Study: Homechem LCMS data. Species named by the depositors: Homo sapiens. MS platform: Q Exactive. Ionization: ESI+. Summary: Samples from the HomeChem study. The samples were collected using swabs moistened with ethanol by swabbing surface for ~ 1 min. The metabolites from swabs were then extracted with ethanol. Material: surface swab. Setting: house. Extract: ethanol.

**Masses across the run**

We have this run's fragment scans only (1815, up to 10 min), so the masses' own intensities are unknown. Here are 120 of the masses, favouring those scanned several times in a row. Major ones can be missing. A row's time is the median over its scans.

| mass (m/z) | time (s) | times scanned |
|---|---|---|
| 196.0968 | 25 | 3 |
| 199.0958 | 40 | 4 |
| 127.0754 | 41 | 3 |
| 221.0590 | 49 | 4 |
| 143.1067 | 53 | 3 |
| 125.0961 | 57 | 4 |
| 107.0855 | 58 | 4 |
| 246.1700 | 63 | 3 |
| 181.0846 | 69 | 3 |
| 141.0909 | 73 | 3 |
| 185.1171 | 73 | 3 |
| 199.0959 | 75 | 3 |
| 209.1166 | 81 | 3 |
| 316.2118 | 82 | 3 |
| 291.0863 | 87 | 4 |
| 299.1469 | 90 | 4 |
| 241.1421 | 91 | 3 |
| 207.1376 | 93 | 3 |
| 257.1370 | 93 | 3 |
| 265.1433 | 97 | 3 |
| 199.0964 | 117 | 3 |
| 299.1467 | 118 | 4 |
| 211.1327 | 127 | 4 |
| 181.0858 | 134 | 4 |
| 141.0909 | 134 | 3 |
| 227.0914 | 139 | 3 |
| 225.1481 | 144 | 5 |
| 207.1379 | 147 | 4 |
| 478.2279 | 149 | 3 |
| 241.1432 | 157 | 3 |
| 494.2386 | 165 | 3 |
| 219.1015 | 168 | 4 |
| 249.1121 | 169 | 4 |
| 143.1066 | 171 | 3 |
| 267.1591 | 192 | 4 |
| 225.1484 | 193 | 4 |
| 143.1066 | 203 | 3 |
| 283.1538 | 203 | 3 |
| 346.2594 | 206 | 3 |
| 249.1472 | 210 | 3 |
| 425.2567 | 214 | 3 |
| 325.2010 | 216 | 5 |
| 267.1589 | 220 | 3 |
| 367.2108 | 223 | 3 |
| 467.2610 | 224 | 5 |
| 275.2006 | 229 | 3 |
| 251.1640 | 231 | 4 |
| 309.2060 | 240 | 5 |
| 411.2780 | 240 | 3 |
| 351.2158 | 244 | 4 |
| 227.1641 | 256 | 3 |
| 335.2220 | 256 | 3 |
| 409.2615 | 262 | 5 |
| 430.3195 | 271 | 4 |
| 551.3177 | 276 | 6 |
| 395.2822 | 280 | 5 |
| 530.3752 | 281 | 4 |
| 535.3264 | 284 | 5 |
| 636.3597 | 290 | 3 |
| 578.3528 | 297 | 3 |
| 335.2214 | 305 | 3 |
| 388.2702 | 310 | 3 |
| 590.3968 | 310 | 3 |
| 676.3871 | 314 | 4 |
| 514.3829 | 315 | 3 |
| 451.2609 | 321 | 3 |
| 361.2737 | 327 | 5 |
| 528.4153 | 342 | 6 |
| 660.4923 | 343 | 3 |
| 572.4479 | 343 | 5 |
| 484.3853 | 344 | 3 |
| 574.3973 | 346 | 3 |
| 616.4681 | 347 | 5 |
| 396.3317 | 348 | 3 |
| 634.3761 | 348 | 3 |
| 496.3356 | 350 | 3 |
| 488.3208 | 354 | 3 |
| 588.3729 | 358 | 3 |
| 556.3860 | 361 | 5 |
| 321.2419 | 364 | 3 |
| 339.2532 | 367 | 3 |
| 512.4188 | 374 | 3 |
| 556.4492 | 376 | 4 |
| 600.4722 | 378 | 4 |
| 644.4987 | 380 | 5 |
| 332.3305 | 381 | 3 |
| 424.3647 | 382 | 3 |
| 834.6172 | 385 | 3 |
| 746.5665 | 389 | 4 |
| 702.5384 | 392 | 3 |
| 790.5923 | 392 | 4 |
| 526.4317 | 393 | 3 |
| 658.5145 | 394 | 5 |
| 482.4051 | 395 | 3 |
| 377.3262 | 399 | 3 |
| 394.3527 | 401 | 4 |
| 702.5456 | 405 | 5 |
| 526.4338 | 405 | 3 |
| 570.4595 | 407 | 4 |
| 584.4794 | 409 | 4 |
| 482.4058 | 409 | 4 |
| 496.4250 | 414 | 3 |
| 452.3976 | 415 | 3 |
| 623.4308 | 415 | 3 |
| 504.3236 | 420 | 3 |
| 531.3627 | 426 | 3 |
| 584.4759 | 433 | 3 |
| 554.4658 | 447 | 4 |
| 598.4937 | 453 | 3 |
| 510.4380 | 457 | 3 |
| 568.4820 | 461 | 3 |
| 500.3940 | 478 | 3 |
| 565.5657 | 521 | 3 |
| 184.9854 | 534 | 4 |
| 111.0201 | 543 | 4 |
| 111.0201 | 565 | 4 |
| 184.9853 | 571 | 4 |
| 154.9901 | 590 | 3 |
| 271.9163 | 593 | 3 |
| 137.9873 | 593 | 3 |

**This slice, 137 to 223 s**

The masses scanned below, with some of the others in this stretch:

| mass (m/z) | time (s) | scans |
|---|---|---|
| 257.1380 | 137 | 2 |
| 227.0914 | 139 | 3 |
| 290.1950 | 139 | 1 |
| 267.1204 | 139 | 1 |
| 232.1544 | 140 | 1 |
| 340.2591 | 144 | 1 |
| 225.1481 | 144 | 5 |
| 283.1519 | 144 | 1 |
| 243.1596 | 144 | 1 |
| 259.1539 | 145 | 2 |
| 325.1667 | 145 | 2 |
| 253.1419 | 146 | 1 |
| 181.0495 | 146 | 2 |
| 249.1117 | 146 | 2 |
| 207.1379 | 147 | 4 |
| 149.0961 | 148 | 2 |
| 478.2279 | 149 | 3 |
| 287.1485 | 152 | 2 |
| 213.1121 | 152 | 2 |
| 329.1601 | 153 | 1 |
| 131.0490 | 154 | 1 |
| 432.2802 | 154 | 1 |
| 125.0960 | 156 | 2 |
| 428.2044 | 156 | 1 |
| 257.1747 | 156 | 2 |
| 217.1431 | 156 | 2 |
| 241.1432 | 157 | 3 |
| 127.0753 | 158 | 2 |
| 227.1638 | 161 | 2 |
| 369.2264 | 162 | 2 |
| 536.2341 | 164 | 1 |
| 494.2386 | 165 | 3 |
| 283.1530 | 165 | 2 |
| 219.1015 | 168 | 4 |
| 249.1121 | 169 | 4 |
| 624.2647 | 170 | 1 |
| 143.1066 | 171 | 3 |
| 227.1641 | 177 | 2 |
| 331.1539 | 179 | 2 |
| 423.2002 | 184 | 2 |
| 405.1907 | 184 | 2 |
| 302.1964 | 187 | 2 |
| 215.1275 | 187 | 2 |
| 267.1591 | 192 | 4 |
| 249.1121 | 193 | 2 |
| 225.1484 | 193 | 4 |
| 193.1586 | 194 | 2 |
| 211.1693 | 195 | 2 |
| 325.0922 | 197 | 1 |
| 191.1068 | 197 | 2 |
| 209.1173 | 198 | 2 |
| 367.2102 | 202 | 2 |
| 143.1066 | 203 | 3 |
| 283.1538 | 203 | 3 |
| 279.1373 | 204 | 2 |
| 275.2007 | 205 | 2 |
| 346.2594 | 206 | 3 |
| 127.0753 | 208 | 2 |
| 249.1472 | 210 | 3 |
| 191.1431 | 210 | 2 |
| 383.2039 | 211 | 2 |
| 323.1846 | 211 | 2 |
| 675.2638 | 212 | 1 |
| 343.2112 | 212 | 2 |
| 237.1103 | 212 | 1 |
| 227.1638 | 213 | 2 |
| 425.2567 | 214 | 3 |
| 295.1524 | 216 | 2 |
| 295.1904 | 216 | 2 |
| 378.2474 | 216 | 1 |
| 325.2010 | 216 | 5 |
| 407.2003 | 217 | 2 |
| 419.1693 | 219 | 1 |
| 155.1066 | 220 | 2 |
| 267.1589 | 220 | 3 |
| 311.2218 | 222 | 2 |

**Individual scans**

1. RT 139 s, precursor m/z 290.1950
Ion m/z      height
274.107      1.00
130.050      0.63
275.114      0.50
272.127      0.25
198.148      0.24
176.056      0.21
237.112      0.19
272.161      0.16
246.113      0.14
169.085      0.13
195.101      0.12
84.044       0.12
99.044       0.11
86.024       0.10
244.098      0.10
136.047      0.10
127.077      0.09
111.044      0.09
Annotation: Tentative composition C14H28NO5+. This scan alone may not settle the call.

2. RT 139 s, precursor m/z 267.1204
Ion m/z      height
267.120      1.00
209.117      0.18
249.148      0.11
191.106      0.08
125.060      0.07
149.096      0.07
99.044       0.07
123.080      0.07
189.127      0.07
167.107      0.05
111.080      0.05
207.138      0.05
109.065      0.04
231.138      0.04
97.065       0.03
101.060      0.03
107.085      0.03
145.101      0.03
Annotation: Ion C12H20NaO5+, likely [M+Na]+ of C12H20O5; structure open.
Annotated peaks: m/z 97.065 C6H9O+; m/z 99.044 C5H7O2+; m/z 101.060 C5H9O2+; m/z 107.085 C8H11+; m/z 109.065 C7H9O+; m/z 111.080 C7H11O+; m/z 125.060 C7H9O2+; m/z 145.101 C11H13+; m/z 149.096 C10H13O+; m/z 167.107 C10H15O2+; m/z 191.106 C12H15O2+; m/z 209.117 C12H17O3+; m/z 267.120 precursor

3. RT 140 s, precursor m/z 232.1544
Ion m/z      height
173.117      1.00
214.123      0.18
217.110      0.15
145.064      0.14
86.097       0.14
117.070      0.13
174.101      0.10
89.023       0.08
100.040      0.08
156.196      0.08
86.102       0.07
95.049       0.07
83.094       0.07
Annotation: Composition C11H22NO4+; not identified further. This scan alone may not settle the call.
Annotated peaks: m/z 86.097 C5H12N+; m/z 89.023 C3H5O3+; m/z 95.049 C6H7O+; m/z 100.040 C4H6NO2+; m/z 117.070 C9H9+; m/z 173.117 C9H17O3+

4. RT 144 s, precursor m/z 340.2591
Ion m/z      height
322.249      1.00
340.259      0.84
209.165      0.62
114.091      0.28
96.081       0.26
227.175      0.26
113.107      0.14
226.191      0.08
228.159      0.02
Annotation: [M+H]+ of C18H33N3O3, probably O=C1CCCCCNC(=O)CCCCCNC(=O)CCCCCN1. Likely class: Lactams.
Ranked candidates for C18H33N3O3 [M+H]+: O=C1CCCCCNC(=O)CCCCCNC(=O)CCCCCN1: 75%; something else: 25%
Annotated peaks: m/z 96.081 C6H10N+; m/z 113.107 C6H13N2+; m/z 114.091 C6H12NO+; m/z 209.165 C12H21N2O+; m/z 226.191 C12H24N3O+; m/z 227.175 C12H23N2O2+; m/z 322.249 C18H32N3O2+; m/z 340.259 precursor

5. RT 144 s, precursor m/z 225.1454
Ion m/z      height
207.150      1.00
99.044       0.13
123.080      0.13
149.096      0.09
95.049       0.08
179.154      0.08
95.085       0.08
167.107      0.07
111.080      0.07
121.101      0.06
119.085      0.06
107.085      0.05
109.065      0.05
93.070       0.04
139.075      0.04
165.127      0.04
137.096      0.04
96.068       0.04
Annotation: Small ions: 149.096 C10H13O+. No confident formula. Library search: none.

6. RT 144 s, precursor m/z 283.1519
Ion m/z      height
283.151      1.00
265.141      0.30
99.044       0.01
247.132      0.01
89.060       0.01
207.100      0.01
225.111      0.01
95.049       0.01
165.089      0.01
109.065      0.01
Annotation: Ion C13H24NaO5+, likely [M+Na]+ of C13H24O5; structure open.
Annotated peaks: m/z 265.141 C13H22NaO4+; m/z 283.151 precursor

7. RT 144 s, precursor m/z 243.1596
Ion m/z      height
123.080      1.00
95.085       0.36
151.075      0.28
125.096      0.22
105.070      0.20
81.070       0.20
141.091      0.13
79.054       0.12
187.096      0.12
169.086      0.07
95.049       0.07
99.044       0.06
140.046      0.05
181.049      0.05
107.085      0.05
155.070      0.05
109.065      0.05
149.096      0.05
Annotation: Ion C13H23O4+, likely [M+H]+ of C13H22O4; structure open.
Annotated peaks: m/z 79.054 C6H7+; m/z 81.070 C6H9+; m/z 95.049 C6H7O+; m/z 95.085 C7H11+; m/z 99.044 C5H7O2+; m/z 105.070 C8H9+; m/z 107.085 C8H11+; m/z 109.065 C7H9O+; m/z 141.091 C8H13O2+; m/z 149.096 C10H13O+; m/z 155.070 C8H11O3+; m/z 169.086 C9H13O3+; m/z 187.096 C9H15O4+

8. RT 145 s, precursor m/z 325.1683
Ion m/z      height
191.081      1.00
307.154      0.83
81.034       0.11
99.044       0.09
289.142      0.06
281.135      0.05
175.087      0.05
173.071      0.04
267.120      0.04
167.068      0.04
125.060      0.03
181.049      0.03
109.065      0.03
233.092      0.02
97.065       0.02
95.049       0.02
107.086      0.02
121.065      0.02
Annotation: Small ions: 99.044 C5H7O2+, 81.034 C5H5O+. No confident formula. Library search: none.

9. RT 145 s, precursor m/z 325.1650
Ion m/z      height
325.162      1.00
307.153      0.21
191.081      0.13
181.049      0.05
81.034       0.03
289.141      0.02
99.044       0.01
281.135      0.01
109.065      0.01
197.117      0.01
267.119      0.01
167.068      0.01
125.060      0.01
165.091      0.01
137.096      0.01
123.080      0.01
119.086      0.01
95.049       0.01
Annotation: Small ions: 109.065 C7H9O+, 99.044 C5H7O2+, 81.034 C5H5O+. No confident formula. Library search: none.

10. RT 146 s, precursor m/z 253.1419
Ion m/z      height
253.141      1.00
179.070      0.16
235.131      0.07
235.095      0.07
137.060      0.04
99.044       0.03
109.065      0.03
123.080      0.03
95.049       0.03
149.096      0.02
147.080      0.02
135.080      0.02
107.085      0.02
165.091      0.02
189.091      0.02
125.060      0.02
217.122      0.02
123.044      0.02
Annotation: Losses from the precursor: H2O to 235.131. Small ions: 149.096 C10H13O+, 125.060 C7H9O2+, 123.044 C7H7O2+, 109.065 C7H9O+, 107.085 C8H11+, 99.044 C5H7O2+, 95.049 C6H7O+. No confident formula. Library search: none.

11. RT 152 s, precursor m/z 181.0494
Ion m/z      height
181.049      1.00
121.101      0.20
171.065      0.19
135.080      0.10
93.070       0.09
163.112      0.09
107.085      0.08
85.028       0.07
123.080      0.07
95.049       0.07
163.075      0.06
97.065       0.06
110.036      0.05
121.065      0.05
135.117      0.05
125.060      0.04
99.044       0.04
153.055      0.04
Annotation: Composition C9H9O4+; not identified further.

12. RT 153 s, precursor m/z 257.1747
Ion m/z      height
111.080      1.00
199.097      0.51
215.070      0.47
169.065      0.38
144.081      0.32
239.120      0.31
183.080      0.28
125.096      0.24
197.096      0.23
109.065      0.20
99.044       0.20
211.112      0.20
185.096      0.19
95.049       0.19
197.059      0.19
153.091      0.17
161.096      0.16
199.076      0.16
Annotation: Composition C14H25O4+; not identified further. This scan alone may not settle the call.
Annotated peaks: m/z 95.049 C6H7O+; m/z 99.044 C5H7O2+; m/z 109.065 C7H9O+; m/z 111.080 C7H11O+; m/z 153.091 C9H13O2+; m/z 161.096 C11H13O+; m/z 199.097 C10H15O4+

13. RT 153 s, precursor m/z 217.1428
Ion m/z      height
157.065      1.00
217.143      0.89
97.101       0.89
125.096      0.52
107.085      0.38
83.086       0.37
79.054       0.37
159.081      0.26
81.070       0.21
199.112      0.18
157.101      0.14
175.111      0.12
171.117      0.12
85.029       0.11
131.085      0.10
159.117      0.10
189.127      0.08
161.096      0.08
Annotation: Composition C11H21O4+; not identified further. May be an in-source fragment.
Annotated peaks: m/z 79.054 C6H7+; m/z 81.070 C6H9+; m/z 83.086 C6H11+; m/z 85.029 C4H5O2+; m/z 97.101 C7H13+; m/z 107.085 C8H11+; m/z 131.085 C10H11+; m/z 217.143 precursor

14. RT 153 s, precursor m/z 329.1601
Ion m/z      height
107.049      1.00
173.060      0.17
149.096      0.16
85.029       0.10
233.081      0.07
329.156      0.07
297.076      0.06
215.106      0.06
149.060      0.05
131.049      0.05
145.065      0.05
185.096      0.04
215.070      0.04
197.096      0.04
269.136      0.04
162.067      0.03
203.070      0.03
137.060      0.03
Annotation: Ion C16H25O7+, likely [M+H]+ of C16H24O7; structure open.
Ranked candidates for C16H24O7 [M+H]+: Rhododendrin, CC(CCc1ccc(O)cc1)OC1OC(CO)C(O)C(O)C1O: 47%; CC(O)CCc1ccc(OC2OC(CO)C(O)C(O)C2O)cc1: 10%; something else: 43%
Annotated peaks: m/z 85.029 C4H5O2+; m/z 107.049 C7H7O+; m/z 131.049 C9H7O+; m/z 145.065 C10H9O+; m/z 149.060 C9H9O2+; m/z 149.096 C10H13O+; m/z 173.060 C11H9O2+; m/z 185.096 C13H13O+; m/z 215.070 C13H11O3+; m/z 215.106 C14H15O2+; m/z 233.081 C13H13O4+; m/z 329.156 precursor

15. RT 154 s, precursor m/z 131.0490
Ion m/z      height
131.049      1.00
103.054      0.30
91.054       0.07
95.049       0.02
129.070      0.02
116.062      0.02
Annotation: Composition C9H7O+; not identified further.
Annotated peaks: m/z 103.054 C8H7+; m/z 131.049 precursor

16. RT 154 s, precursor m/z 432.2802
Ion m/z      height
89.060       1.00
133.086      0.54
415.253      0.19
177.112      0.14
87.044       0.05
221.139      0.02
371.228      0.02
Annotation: [M+NH4]+ of C18H38O10, probably Nonaethylene glycol, OCCOCCOCCOCCOCCOCCOCCOCCOCCO.
Ranked candidates for C18H38O10 [M+NH4]+: Nonaethylene glycol, OCCOCCOCCOCCOCCOCCOCCOCCOCCO: 88%; something else: 12%
Annotated peaks: m/z 87.044 C4H7O2+; m/z 89.060 C4H9O2+ (piece *CCOCCO); m/z 177.112 C8H17O4+ (piece *CCOCCOCCOCCO); m/z 415.253 C18H39O10+

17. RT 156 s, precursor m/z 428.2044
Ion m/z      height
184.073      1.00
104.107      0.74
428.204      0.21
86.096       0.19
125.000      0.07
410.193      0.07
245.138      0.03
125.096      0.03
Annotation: Likely the lipid LPC 9:1;O2 (C17H34NO9P, [M+H]+).
Annotated peaks: m/z 86.096 C5H12N+; m/z 104.107 C5H14NO+; m/z 125.000 C2H6O4P+; m/z 184.073 C5H15NO4P+; m/z 410.193 C17H33NO8P+; m/z 428.204 precursor

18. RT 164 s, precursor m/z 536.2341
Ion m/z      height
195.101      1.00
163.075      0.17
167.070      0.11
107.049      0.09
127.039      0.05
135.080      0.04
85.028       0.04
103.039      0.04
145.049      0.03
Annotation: Ion C23H38NO13+, likely [M+NH4]+ of C23H34O13; structure open.
Annotated peaks: m/z 107.049 C7H7O+; m/z 127.039 C6H7O3+; m/z 163.075 C10H11O2+; m/z 167.070 C9H11O3+; m/z 195.101 C11H15O3+

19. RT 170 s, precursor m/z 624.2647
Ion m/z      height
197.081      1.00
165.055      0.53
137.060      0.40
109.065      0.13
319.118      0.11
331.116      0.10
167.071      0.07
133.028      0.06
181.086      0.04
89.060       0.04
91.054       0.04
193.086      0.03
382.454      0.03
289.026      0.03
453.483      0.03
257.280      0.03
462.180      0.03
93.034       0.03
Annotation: Ion C30H42NO13+, likely [M+NH4]+ of C30H38O13; structure open.
Annotated peaks: m/z 109.065 C7H9O+; m/z 133.028 C8H5O2+; m/z 137.060 C8H9O2+; m/z 165.055 C9H9O3+; m/z 167.071 C9H11O3+; m/z 197.081 C10H13O4+; m/z 319.118 C17H19O6+

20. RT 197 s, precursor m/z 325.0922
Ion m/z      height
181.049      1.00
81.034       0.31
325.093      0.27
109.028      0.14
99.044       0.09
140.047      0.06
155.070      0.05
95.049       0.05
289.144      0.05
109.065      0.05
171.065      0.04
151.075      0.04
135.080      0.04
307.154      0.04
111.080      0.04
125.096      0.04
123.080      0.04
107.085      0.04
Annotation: Composition C15H17O8+; not identified further.
Ranked candidates for C15H20O10 [M+H-2H2O]+: COc1cc(C(=O)OCC2OC(O)C(O)C(O)C2O)cc(OC)c1O: 16%; something else: 84%
Annotated peaks: m/z 81.034 C5H5O+; m/z 95.049 C6H7O+; m/z 99.044 C5H7O2+; m/z 109.028 C6H5O2+; m/z 109.065 C7H9O+; m/z 111.080 C7H11O+; m/z 151.075 C9H11O2+; m/z 155.070 C8H11O3+; m/z 171.065 C8H11O4+; m/z 181.049 C9H9O4+; m/z 325.093 precursor

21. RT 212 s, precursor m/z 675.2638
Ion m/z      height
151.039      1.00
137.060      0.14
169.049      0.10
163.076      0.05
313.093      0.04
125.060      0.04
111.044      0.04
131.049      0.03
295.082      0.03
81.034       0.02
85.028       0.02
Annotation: Tentatively COc1cc(CC(CO)C(CO)Cc2ccc(OC3OC(COC(=O)c4ccc(O)c(OC)c4)C(O)C(O)C3O)c(OC)c2)ccc1O or a related isomer (C34H42O14, [M+H]+).
Ranked candidates for C34H42O14 [M+H]+: COc1cc(CC(CO)C(CO)Cc2ccc(OC3OC(COC(=O)c4ccc(O)c(OC)c4)C(O)C(O)C3O)c(OC)c2)ccc1O: 41%; something else: 59%
Annotated peaks: m/z 137.060 C8H9O2+; m/z 151.039 C8H7O3+; m/z 163.076 C10H11O2+; m/z 169.049 C8H9O4+; m/z 313.093 C14H17O8+

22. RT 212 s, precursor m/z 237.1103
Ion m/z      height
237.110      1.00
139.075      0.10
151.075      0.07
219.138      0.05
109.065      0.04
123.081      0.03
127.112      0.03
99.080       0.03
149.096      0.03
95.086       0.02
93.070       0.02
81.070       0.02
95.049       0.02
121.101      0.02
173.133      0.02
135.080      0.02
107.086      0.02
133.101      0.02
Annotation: Ion C11H18NaO4+, likely [M+Na]+ of C11H18O4; structure open. Another ion of the same compound would help confirm this.
Annotated peaks: m/z 81.070 C6H9+; m/z 93.070 C7H9+; m/z 95.049 C6H7O+; m/z 95.086 C7H11+; m/z 99.080 C6H11O+; m/z 107.086 C8H11+; m/z 109.065 C7H9O+; m/z 127.112 C8H15O+; m/z 139.075 C8H11O2+; m/z 149.096 C10H13O+; m/z 151.075 C9H11O2+; m/z 237.110 precursor

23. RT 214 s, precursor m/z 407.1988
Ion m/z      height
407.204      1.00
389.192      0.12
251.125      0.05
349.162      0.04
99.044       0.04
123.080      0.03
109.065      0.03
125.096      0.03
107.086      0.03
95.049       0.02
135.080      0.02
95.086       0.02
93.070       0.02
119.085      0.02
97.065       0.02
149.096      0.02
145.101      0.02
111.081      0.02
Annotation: Small ions: 149.096 C10H13O+, 145.101 C11H13+, 119.085 C9H11+, 111.081 C7H11O+, 109.065 C7H9O+, 107.086 C8H11+, 99.044 C5H7O2+, 97.065 C6H9O+, 95.086 C7H11+, 95.049 C6H7O+, 93.070 C7H9+. No confident formula. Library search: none.

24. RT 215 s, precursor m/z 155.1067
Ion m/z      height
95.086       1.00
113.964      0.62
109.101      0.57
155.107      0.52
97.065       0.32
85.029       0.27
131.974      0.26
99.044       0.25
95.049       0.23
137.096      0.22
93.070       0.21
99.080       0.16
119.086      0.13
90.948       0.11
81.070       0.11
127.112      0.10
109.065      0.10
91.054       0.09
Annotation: Ion C9H15O2+, likely [M+H]+ of C9H14O2; structure open.
Ranked candidates for C9H14O2 [M+H]+: 4-Oxo-2-nonenal, CCCCCC(=O)C=CC=O: 8%; 5-pentyl-3H-furan-2-one, CCCCCC1=CCC(=O)O1: 8%; 2-propan-2-ylcyclohexane-1,4-dione, CC(C)C1CC(=O)CCC1=O: 3%; something else: 81%
Annotated peaks: m/z 81.070 C6H9+; m/z 85.029 C4H5O2+; m/z 91.054 C7H7+; m/z 93.070 C7H9+; m/z 95.049 C6H7O+; m/z 95.086 C7H11+; m/z 97.065 C6H9O+; m/z 99.044 C5H7O2+; m/z 99.080 C6H11O+; m/z 109.065 C7H9O+; m/z 109.101 C8H13+; m/z 119.086 C9H11+; m/z 127.112 C8H15O+; m/z 137.096 C9H13O+; m/z 155.107 precursor

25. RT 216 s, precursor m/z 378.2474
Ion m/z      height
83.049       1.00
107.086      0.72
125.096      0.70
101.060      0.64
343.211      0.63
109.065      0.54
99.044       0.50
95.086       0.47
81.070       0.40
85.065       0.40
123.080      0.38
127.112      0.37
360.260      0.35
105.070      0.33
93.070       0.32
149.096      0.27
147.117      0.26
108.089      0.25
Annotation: Ion C18H36NO7+, likely [M+NH4]+ of C18H32O7; structure open.
Annotated peaks: m/z 81.070 C6H9+; m/z 83.049 C5H7O+; m/z 85.065 C5H9O+; m/z 93.070 C7H9+; m/z 95.086 C7H11+; m/z 99.044 C5H7O2+; m/z 101.060 C5H9O2+; m/z 105.070 C8H9+; m/z 107.086 C8H11+; m/z 109.065 C7H9O+; m/z 127.112 C8H15O+; m/z 147.117 C11H15+; m/z 149.096 C10H13O+; m/z 343.211 C18H31O6+

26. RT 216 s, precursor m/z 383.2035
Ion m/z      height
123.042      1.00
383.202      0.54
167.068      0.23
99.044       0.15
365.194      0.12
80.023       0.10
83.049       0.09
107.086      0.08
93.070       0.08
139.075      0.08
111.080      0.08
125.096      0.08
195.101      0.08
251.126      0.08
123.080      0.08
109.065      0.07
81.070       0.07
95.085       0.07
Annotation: Appears at about the same time as scan 25, and together they fit one molecule, C18H32O7, as [M+NH4]+ there and [M+Na]+ here. The ion is then C18H32NaO7+.
Annotated peaks: m/z 81.070 C6H9+; m/z 83.049 C5H7O+; m/z 93.070 C7H9+; m/z 95.085 C7H11+; m/z 99.044 C5H7O2+; m/z 107.086 C8H11+; m/z 109.065 C7H9O+; m/z 111.080 C7H11O+; m/z 123.042 C5H8NaO2+; m/z 139.075 C8H11O2+; m/z 167.068 C7H12NaO3+; m/z 195.101 C11H15O3+; m/z 251.126 C12H20NaO4+; m/z 365.194 C18H30NaO6+; m/z 383.202 precursor

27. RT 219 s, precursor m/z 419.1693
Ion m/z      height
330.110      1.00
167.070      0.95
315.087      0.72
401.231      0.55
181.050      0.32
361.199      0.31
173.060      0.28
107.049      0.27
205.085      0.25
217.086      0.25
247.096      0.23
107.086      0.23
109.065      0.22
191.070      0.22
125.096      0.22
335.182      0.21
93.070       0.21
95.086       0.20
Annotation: Tentatively syringaresinol, COc1cc(C2OCC3C(c4cc(OC)c(O)c(OC)c4)OCC23)cc(OC)c1O (C22H26O8, [M+H]+).
Ranked candidates for C22H26O8 [M+H]+: syringaresinol, COc1cc(C2OCC3C(c4cc(OC)c(O)c(OC)c4)OCC23)cc(OC)c1O: 55%; something else: 45%
Annotated peaks: m/z 93.070 C7H9+; m/z 95.086 C7H11+; m/z 107.049 C7H7O+; m/z 107.086 C8H11+; m/z 109.065 C7H9O+; m/z 167.070 C9H11O3+; m/z 173.060 C11H9O2+; m/z 181.050 C9H9O4+; m/z 191.070 C11H11O3+; m/z 205.085 C12H13O3+; m/z 217.086 C13H13O3+; m/z 247.096 C14H15O4+; m/z 315.087 C17H15O6+; m/z 330.110 C18H18O6+•

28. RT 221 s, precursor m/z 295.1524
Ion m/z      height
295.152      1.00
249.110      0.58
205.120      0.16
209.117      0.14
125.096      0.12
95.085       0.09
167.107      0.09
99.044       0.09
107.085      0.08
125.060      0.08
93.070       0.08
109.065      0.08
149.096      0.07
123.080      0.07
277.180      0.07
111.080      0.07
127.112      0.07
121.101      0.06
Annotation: Tentative composition C14H24NaO5+. Another ion of the same compound would help confirm this.
Annotated peaks: m/z 93.070 C7H9+; m/z 95.085 C7H11+; m/z 99.044 C5H7O2+; m/z 107.085 C8H11+; m/z 109.065 C7H9O+; m/z 111.080 C7H11O+; m/z 125.060 C7H9O2+; m/z 127.112 C8H15O+; m/z 149.096 C10H13O+; m/z 167.107 C10H15O2+; m/z 205.120 C11H18NaO2+; m/z 209.117 C12H17O3+; m/z 249.110 C12H18NaO4+; m/z 295.152 precursor

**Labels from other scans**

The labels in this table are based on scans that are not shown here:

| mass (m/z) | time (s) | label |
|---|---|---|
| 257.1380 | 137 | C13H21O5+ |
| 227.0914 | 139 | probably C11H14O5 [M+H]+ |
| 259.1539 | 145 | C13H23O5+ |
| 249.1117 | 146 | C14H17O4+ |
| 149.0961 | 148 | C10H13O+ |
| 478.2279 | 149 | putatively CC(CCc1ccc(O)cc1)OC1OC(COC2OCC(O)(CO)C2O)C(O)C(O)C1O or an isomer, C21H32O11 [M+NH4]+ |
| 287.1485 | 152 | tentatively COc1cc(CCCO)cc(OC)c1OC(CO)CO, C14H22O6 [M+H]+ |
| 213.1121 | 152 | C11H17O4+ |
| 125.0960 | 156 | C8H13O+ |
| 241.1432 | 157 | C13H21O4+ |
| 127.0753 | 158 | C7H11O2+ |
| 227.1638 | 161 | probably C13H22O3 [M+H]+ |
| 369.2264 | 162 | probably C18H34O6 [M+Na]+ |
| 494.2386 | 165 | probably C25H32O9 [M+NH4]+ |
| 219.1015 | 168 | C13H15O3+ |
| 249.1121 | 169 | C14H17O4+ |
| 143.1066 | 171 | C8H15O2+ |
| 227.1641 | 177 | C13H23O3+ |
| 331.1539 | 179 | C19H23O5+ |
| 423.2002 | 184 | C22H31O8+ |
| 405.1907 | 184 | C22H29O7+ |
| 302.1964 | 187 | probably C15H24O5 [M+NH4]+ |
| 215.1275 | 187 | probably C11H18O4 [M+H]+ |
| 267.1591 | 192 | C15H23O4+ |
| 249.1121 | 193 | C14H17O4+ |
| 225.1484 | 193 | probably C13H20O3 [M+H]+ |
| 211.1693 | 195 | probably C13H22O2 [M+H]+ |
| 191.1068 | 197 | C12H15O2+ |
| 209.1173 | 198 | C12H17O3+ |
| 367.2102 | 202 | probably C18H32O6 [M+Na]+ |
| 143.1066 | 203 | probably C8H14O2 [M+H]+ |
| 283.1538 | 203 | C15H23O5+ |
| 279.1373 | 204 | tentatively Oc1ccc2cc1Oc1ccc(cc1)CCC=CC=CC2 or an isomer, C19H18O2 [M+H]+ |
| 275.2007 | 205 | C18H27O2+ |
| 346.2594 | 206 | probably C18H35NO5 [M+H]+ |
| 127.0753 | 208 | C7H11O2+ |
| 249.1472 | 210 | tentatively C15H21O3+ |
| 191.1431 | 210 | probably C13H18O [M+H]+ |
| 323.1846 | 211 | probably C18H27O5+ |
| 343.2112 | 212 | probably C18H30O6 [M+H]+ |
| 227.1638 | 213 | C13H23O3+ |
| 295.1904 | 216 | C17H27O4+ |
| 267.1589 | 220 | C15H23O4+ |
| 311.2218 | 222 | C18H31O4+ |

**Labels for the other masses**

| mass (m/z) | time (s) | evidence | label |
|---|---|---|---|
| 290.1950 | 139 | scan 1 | tentatively C14H28NO5+ |
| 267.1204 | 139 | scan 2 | probably C12H20O5 [M+Na]+ |
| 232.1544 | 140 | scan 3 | probably C11H22NO4+ |
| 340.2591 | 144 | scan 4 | likely O=C1CCCCCNC(=O)CCCCCNC(=O)CCCCCN1, C18H33N3O3 [M+H]+, usually a lab contaminant |
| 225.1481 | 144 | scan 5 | unlabelled |
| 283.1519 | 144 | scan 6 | probably C13H24O5 [M+Na]+ |
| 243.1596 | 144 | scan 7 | probably C13H22O4 [M+H]+ |
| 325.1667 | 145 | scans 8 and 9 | unlabelled |
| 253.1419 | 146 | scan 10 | unlabelled |
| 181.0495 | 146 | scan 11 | probably C9H9O4+ |
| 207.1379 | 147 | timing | probably [M+H-2H2O]+ of the molecule that gives 243.1596 (C13H22O4) |
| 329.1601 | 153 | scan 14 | probably C16H24O7 [M+H]+ |
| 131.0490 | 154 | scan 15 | C9H7O+ |
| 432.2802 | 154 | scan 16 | likely Nonaethylene glycol, C18H38O10 [M+NH4]+, usually a lab contaminant |
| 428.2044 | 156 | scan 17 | likely LPC 9:1;O2, C17H34NO9P [M+H]+ |
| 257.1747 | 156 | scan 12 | probably C14H25O4+ |
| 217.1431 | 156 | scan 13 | C11H21O4+ |
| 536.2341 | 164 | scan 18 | probably C23H34O13 [M+NH4]+ |
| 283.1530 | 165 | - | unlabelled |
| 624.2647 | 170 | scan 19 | probably C30H38O13 [M+NH4]+ |
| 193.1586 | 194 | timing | probably [M+H-H2O]+ of the molecule that gives 211.1693 (C13H22O2) |
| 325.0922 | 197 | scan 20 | C15H17O8+ |
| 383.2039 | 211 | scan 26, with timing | probably [M+Na]+ of the molecule that gives 378.2474 (C18H32O7) |
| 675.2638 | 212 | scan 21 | tentatively COc1cc(CC(CO)C(CO)Cc2ccc(OC3OC(COC(=O)c4ccc(O)c(OC)c4)C(O)C(O)C3O)c(OC)c2)ccc1O or an isomer, C34H42O14 [M+H]+ |
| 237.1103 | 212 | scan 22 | probably C11H18O4 [M+Na]+ |
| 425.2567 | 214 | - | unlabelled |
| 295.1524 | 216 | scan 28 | tentatively C14H24NaO5+ |
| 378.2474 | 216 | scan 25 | probably C18H32O7 [M+NH4]+ |
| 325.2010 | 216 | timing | probably [M+H-H2O]+ of the molecule that gives 343.2112 (C18H30O6) |
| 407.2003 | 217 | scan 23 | unlabelled |
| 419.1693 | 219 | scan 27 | tentatively syringaresinol, C22H26O8 [M+H]+ |
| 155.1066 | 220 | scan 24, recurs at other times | probably C9H14O2 [M+H]+ (perhaps background, or a peak's tail) |

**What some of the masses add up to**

- At 144 s, 2 masses probably come from one molecule, C13H22O4: 243.1596 [M+H]+ and 207.1379 [M+H-2H2O]+.
- At 195 s, 2 masses probably come from one molecule, C13H22O2: 211.1693 [M+H]+ and 193.1586 [M+H-H2O]+.
- At 212 s, 2 masses probably come from one molecule, C18H30O6: 343.2112 [M+H]+ and 325.2010 [M+H-H2O]+.
- At 216 s, 2 masses probably come from one molecule, C18H32O7: 378.2474 [M+NH4]+ and 383.2039 [M+Na]+.